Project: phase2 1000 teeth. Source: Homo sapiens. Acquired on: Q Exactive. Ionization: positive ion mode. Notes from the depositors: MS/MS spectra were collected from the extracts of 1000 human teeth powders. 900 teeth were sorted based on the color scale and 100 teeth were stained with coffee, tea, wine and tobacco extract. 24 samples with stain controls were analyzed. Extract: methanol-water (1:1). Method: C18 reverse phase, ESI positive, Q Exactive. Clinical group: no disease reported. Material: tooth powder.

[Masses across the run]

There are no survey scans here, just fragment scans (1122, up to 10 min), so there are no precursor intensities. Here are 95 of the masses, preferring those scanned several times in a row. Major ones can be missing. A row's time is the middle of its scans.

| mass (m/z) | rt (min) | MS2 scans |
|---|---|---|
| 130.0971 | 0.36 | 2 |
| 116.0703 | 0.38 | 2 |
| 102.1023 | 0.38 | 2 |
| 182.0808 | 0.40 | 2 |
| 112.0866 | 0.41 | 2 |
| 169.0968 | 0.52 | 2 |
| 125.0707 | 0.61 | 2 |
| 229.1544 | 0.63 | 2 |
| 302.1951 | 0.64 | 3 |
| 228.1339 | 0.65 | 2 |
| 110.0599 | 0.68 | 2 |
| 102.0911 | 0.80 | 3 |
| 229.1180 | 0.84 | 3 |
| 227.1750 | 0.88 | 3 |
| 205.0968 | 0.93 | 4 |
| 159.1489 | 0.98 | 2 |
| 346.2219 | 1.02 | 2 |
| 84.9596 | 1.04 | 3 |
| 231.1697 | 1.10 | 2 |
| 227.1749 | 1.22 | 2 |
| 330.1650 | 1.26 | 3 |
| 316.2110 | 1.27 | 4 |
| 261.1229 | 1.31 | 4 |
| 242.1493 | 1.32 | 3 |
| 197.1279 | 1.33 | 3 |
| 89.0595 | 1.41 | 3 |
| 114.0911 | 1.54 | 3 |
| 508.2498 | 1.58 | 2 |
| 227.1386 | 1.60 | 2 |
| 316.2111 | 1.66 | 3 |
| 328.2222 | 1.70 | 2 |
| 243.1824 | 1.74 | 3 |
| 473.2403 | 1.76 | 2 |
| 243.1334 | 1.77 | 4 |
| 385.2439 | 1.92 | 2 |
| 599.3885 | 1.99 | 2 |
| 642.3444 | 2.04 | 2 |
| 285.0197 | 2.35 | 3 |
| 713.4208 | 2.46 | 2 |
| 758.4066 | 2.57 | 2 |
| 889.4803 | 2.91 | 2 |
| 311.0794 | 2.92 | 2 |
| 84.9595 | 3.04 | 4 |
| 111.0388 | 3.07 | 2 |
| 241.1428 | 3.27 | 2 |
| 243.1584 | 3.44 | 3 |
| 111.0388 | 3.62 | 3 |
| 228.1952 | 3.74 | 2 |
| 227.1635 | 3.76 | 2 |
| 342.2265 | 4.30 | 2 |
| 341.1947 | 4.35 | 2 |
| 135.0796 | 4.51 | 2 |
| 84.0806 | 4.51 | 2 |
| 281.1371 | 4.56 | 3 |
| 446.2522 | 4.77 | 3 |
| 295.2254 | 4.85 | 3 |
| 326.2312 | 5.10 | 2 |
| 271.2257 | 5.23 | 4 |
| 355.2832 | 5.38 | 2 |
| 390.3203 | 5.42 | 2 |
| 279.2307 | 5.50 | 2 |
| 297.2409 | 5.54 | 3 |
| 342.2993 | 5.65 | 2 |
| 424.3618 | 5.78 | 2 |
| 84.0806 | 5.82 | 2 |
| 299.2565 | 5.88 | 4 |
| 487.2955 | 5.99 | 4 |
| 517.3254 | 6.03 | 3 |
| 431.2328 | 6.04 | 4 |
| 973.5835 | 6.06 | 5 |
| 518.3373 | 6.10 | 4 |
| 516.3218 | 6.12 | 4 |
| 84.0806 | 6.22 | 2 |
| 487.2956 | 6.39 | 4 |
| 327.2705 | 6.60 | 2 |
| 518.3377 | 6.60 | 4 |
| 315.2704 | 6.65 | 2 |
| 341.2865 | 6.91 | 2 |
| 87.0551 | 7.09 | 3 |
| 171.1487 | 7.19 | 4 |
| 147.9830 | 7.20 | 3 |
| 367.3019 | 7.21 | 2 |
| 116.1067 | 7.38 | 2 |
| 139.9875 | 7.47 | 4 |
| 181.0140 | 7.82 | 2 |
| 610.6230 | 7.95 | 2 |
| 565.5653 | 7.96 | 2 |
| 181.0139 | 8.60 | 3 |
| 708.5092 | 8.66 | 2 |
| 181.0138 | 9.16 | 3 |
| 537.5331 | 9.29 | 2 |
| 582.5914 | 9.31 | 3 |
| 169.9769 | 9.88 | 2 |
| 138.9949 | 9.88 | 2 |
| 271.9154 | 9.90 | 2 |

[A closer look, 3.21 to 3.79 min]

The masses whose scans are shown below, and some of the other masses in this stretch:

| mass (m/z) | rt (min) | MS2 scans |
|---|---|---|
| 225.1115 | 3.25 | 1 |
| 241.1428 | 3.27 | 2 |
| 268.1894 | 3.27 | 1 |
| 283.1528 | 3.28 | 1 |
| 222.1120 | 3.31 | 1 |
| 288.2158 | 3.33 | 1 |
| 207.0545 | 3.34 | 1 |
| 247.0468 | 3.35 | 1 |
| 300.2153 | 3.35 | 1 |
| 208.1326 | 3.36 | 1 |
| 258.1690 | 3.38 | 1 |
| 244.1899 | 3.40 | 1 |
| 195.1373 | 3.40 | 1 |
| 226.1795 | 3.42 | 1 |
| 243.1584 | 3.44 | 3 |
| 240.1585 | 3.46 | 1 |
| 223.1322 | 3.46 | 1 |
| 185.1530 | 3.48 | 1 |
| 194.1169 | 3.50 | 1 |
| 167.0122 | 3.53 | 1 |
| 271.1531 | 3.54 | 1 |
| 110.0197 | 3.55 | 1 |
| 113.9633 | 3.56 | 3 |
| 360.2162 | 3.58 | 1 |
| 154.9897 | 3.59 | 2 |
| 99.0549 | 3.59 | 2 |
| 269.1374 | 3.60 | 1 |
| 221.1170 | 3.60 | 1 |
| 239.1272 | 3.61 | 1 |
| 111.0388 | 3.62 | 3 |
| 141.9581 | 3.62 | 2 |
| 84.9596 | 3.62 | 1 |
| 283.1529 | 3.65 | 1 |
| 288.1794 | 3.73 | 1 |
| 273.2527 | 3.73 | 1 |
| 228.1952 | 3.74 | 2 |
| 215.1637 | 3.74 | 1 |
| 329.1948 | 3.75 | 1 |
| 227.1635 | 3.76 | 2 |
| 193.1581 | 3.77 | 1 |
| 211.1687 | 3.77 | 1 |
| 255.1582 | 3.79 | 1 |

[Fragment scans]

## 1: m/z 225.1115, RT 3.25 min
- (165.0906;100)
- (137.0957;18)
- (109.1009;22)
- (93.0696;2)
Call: Composition C12H17O4+; not identified further.
Fragment ions: m/z 109.1009 C8H13+; m/z 137.0957 C9H13O+; m/z 165.0906 C10H13O2+

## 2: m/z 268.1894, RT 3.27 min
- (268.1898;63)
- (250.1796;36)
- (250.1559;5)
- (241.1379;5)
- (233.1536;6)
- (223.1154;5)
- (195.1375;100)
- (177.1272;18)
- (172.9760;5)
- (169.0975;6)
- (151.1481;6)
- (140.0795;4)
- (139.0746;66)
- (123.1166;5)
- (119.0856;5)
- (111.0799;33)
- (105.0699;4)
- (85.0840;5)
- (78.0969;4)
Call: Composition C15H26NO3+; not identified further.
Fragment ions: m/z 105.0699 C8H9+; m/z 111.0799 C7H11O+; m/z 119.0856 C9H11+; m/z 123.1166 C9H15+; m/z 139.0746 C8H11O2+; m/z 151.1481 C11H19+; m/z 177.1272 C12H17O+; m/z 195.1375 C12H19O2+; m/z 233.1536 C15H21O2+; m/z 250.1796 C15H24NO2+; m/z 268.1898 C15H26NO3+ precursor

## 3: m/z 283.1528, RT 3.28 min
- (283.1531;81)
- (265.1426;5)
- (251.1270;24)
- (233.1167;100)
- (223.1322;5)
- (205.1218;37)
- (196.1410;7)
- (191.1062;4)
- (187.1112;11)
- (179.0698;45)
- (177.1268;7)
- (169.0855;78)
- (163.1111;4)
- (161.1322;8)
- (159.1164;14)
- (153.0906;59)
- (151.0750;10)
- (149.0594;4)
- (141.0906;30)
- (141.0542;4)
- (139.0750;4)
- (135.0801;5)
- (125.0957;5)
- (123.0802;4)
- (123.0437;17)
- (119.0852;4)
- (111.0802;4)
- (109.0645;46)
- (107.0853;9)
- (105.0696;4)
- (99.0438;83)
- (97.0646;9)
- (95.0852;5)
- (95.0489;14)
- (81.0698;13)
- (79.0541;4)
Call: Composition C15H23O5+; not identified further.
Fragment ions: m/z 81.0698 C6H9+; m/z 95.0489 C6H7O+; m/z 95.0852 C7H11+; m/z 97.0646 C6H9O+; m/z 99.0438 C5H7O2+; m/z 105.0696 C8H9+; m/z 107.0853 C8H11+; m/z 109.0645 C7H9O+; m/z 119.0852 C9H11+; m/z 123.0437 C7H7O2+; m/z 123.0802 C8H11O+; m/z 125.0957 C8H13O+; m/z 135.0801 C9H11O+; m/z 141.0906 C8H13O2+; m/z 149.0594 C9H9O2+; m/z 151.0750 C9H11O2+; m/z 153.0906 C9H13O2+; m/z 159.1164 C12H15+; m/z 161.1322 C12H17+; m/z 163.1111 C11H15O+; m/z 169.0855 C9H13O3+; m/z 177.1268 C12H17O+; m/z 179.0698 C10H11O3+; m/z 187.1112 C13H15O+; m/z 191.1062 C12H15O2+; m/z 205.1218 C13H17O2+; m/z 223.1322 C13H19O3+; m/z 233.1167 C14H17O3+; m/z 251.1270 C14H19O4+; m/z 265.1426 C15H21O4+; m/z 283.1531 C15H23O5+ precursor

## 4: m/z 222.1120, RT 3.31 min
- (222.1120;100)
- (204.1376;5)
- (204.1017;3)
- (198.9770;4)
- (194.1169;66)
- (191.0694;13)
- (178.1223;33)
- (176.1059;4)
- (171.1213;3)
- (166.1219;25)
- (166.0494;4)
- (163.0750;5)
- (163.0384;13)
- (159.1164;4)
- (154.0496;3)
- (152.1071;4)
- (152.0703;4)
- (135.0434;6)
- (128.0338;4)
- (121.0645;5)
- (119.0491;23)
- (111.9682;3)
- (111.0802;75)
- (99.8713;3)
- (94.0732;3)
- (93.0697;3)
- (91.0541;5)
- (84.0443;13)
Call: Composition C12H16NO3+; not identified further.
Fragment ions: m/z 84.0443 C4H6NO+; m/z 91.0541 C7H7+; m/z 93.0697 C7H9+; m/z 111.0802 C7H11O+; m/z 119.0491 C8H7O+; m/z 121.0645 C8H9O+; m/z 128.0338 C5H6NO3+; m/z 135.0434 C8H7O2+; m/z 152.0703 C8H10NO2+; m/z 152.1071 C9H14NO+; m/z 154.0496 C7H8NO3+; m/z 163.0384 C9H7O3+; m/z 163.0750 C10H11O2+; m/z 166.0494 C8H8NO3+; m/z 166.1219 C10H16NO+; m/z 176.1059 C11H14NO+; m/z 178.1223 C11H16NO+; m/z 191.0694 C11H11O3+; m/z 194.1169 C11H16NO2+; m/z 204.1017 C12H14NO2+; m/z 222.1120 C12H16NO3+ precursor

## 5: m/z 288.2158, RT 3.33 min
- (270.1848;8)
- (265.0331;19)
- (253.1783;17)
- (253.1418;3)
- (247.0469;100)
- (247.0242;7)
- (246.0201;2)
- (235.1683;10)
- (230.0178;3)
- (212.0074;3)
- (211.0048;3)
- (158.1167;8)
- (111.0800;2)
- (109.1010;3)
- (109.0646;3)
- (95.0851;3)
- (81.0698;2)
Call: Tentative composition C15H30NO4+. A better scan would help confirm this. Much of the strong signal is not assigned to this ion.

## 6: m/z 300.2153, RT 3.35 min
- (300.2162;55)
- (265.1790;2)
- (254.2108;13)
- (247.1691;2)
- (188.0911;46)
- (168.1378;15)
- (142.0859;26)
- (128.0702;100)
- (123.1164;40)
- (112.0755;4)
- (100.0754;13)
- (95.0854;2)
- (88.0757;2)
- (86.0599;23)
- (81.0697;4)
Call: Ion C16H30NO4+, likely [M+H]+ of C16H29NO4; structure open.
Fragment ions: m/z 81.0697 C6H9+; m/z 86.0599 C4H8NO+; m/z 100.0754 C5H10NO+; m/z 123.1164 C9H15+; m/z 128.0702 C6H10NO2+; m/z 142.0859 C7H12NO2+; m/z 168.1378 C10H18NO+; m/z 188.0911 C8H14NO4+; m/z 254.2108 C15H28NO2+; m/z 300.2162 C16H30NO4+ precursor

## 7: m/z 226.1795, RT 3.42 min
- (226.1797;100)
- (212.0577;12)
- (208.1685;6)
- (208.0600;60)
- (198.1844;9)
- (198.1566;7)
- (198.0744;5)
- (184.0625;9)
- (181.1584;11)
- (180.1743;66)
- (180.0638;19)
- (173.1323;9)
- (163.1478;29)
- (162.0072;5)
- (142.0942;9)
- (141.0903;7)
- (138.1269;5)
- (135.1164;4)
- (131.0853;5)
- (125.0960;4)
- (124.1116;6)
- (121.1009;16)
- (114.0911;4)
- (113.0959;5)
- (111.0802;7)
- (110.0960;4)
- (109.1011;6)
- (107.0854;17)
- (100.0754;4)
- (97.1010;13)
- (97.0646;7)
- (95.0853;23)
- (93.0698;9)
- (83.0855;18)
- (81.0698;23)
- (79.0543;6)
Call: Tentative composition C13H24NO2+.
Fragment ions: m/z 79.0543 C6H7+; m/z 81.0698 C6H9+; m/z 83.0855 C6H11+; m/z 93.0698 C7H9+; m/z 95.0853 C7H11+; m/z 97.0646 C6H9O+; m/z 97.1010 C7H13+; m/z 100.0754 C5H10NO+; m/z 107.0854 C8H11+; m/z 109.1011 C8H13+; m/z 110.0960 C7H12N+; m/z 111.0802 C7H11O+; m/z 113.0959 C7H13O+; m/z 114.0911 C6H12NO+; m/z 121.1009 C9H13+; m/z 124.1116 C8H14N+; m/z 125.0960 C8H13O+; m/z 131.0853 C10H11+; m/z 135.1164 C10H15+; m/z 138.1269 C9H16N+; m/z 141.0903 C8H13O2+; m/z 163.1478 C12H19+; m/z 173.1323 C13H17+; m/z 180.1743 C12H22N+; m/z 181.1584 C12H21O+; m/z 198.1844 C12H24NO+; m/z 208.1685 C13H22NO+; m/z 226.1797 C13H24NO2+ precursor

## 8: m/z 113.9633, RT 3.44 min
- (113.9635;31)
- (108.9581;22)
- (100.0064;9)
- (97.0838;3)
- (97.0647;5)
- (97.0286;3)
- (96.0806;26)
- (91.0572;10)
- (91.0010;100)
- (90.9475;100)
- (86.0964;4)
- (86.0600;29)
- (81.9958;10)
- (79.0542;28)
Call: No confident match or formula.

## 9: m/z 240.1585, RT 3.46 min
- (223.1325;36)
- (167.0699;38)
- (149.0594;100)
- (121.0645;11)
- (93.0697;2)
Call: Composition C13H22NO3+; not identified further. Much of the strong signal is not assigned to this ion.

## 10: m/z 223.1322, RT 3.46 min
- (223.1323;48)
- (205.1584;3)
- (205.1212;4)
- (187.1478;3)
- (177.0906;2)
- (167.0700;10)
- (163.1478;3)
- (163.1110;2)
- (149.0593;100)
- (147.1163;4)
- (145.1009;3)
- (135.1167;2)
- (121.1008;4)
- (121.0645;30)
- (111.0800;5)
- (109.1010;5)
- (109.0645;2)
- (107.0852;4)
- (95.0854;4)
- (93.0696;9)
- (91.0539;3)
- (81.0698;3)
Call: Composition C13H19O3+; not identified further.
Fragment ions: m/z 93.0696 C7H9+; m/z 107.0852 C8H11+; m/z 109.1010 C8H13+; m/z 111.0800 C7H11O+; m/z 121.0645 C8H9O+; m/z 147.1163 C11H15+; m/z 149.0593 C9H9O2+; m/z 167.0700 C9H11O3+; m/z 223.1323 C13H19O3+ precursor

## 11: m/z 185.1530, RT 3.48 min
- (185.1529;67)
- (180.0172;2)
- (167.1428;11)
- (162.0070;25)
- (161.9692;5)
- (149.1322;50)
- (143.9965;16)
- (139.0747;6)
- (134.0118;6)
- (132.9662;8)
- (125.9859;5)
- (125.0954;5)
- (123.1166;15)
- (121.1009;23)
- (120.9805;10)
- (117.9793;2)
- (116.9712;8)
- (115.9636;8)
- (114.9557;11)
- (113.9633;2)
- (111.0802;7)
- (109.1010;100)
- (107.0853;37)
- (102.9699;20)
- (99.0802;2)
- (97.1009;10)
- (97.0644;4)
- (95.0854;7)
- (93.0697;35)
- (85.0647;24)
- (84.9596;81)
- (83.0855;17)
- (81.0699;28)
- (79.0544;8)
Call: Ion C11H21O2+, likely [M+H]+ of C11H20O2; structure open.
Fragment ions: m/z 79.0544 C6H7+; m/z 81.0699 C6H9+; m/z 83.0855 C6H11+; m/z 85.0647 C5H9O+; m/z 93.0697 C7H9+; m/z 95.0854 C7H11+; m/z 97.1009 C7H13+; m/z 107.0853 C8H11+; m/z 109.1010 C8H13+; m/z 111.0802 C7H11O+; m/z 121.1009 C9H13+; m/z 123.1166 C9H15+; m/z 125.0954 C8H13O+; m/z 149.1322 C11H17+; m/z 167.1428 C11H19O+; m/z 185.1529 C11H21O2+ precursor

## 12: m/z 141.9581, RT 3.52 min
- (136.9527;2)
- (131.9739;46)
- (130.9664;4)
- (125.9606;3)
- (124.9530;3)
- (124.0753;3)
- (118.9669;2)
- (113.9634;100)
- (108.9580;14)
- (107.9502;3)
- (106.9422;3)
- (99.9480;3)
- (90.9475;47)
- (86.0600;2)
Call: Likely inorganic or metal-containing ion.

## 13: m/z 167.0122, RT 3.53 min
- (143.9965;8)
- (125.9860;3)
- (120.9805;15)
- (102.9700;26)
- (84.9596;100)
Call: Likely inorganic or metal-containing ion.

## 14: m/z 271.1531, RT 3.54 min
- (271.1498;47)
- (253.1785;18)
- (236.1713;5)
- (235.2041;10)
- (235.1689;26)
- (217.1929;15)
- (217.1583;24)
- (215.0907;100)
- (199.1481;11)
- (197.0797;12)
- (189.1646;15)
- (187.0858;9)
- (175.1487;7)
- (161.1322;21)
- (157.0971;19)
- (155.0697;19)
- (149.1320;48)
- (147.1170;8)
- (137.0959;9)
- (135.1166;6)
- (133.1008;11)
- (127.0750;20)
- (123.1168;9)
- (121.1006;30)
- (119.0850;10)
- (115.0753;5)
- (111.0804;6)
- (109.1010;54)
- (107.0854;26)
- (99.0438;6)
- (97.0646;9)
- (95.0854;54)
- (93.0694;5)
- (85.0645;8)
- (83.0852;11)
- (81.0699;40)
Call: Ion C14H23O5+, likely [M+H]+ of C14H22O5; structure open.
Fragment ions: m/z 81.0699 C6H9+; m/z 83.0852 C6H11+; m/z 85.0645 C5H9O+; m/z 93.0694 C7H9+; m/z 95.0854 C7H11+; m/z 97.0646 C6H9O+; m/z 99.0438 C5H7O2+; m/z 107.0854 C8H11+; m/z 109.1010 C8H13+; m/z 111.0804 C7H11O+; m/z 115.0753 C6H11O2+; m/z 119.0850 C9H11+; m/z 121.1006 C9H13+; m/z 123.1168 C9H15+; m/z 127.0750 C7H11O2+; m/z 133.1008 C10H13+; m/z 135.1166 C10H15+; m/z 137.0959 C9H13O+; m/z 147.1170 C11H15+; m/z 149.1320 C11H17+; m/z 155.0697 C8H11O3+; m/z 161.1322 C12H17+; m/z 197.0797 C10H13O4+; m/z 215.0907 C10H15O5+

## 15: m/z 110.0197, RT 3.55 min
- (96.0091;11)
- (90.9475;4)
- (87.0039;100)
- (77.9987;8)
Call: Likely inorganic or metal-containing ion.

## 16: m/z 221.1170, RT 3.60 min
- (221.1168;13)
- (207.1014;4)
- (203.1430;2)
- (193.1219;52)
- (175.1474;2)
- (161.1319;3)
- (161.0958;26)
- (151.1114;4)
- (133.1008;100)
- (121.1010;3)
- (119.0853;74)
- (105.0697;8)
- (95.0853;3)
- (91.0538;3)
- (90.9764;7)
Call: Composition C13H17O3+; not identified further.
Fragment ions: m/z 105.0697 C8H9+; m/z 119.0853 C9H11+; m/z 133.1008 C10H13+; m/z 161.0958 C11H13O+; m/z 193.1219 C12H17O2+; m/z 221.1168 C13H17O3+ precursor

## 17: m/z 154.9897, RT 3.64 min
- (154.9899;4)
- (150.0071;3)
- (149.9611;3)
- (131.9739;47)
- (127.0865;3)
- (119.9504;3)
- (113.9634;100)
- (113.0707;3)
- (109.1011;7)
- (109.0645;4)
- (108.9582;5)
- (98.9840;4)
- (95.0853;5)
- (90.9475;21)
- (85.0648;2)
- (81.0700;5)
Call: Likely inorganic or metal-containing ion.

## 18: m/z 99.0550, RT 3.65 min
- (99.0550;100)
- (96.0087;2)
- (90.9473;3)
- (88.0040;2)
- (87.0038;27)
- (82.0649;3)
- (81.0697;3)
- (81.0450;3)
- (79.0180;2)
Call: Tentative composition C4H7N2O+.

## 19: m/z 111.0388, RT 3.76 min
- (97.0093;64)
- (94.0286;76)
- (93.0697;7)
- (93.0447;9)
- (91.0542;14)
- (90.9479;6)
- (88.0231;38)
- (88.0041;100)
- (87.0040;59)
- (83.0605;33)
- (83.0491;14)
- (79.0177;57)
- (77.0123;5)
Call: No confident match or formula.

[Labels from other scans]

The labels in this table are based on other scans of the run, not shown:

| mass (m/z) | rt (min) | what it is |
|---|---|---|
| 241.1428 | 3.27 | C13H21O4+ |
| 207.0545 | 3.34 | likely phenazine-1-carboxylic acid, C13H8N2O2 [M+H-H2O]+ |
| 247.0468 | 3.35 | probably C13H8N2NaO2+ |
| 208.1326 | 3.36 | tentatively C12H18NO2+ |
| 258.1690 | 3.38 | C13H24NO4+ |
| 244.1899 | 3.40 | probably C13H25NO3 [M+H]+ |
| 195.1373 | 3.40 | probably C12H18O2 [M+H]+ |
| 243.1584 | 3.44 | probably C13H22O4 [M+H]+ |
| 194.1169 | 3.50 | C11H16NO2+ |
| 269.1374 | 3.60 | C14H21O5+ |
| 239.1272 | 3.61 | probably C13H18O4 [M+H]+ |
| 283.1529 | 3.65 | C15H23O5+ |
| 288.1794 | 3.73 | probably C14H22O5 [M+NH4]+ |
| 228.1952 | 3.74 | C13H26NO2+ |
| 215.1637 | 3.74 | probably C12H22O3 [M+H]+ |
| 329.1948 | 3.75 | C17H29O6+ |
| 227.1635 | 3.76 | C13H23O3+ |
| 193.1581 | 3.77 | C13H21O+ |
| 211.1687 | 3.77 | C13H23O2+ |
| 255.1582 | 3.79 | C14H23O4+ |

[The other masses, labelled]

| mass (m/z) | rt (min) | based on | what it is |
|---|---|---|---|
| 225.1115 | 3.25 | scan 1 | C12H17O4+ |
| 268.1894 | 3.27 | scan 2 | C15H26NO3+ |
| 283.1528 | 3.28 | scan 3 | C15H23O5+ |
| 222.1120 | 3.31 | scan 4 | C12H16NO3+ |
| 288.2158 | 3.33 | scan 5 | tentatively C15H30NO4+ (the spectrum may be mixed) |
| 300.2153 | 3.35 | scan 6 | probably C16H29NO4 [M+H]+ |
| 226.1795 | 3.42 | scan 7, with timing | probably [M+H-H2O]+ of the molecule that gives 244.1899 (C13H25NO3) |
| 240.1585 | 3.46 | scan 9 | probably C13H22NO3+ (the spectrum may be mixed) |
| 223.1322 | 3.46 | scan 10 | C13H19O3+ |
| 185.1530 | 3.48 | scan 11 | probably C11H20O2 [M+H]+ |
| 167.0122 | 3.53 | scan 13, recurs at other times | probably an inorganic or metal-containing ion (perhaps background, or a peak's tail) |
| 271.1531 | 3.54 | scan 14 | probably C14H22O5 [M+H]+ |
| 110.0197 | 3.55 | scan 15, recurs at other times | probably an inorganic or metal-containing ion (perhaps background, or a peak's tail) |
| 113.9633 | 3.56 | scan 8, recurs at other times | no label (perhaps background, or a peak's tail) |
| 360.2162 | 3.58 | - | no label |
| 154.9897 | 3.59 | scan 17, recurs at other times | probably an inorganic or metal-containing ion (perhaps background, or a peak's tail) |
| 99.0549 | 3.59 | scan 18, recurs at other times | tentatively C4H7N2O+ (perhaps background, or a peak's tail) |
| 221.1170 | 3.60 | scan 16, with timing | probably [M+H-H2O]+ of the molecule that gives 239.1272 (C13H18O4) |
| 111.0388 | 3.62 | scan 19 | no label |
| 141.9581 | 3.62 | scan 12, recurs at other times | probably an inorganic or metal-containing ion (perhaps background, or a peak's tail) |
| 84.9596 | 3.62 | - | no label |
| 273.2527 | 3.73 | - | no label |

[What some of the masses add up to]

- At 3.40 min, 2 masses probably come from one molecule, C13H25NO3: 244.1899 [M+H]+ and 226.1795 [M+H-H2O]+.
- At 3.61 min, 2 masses probably come from one molecule, C13H18O4: 239.1272 [M+H]+ and 221.1170 [M+H-H2O]+.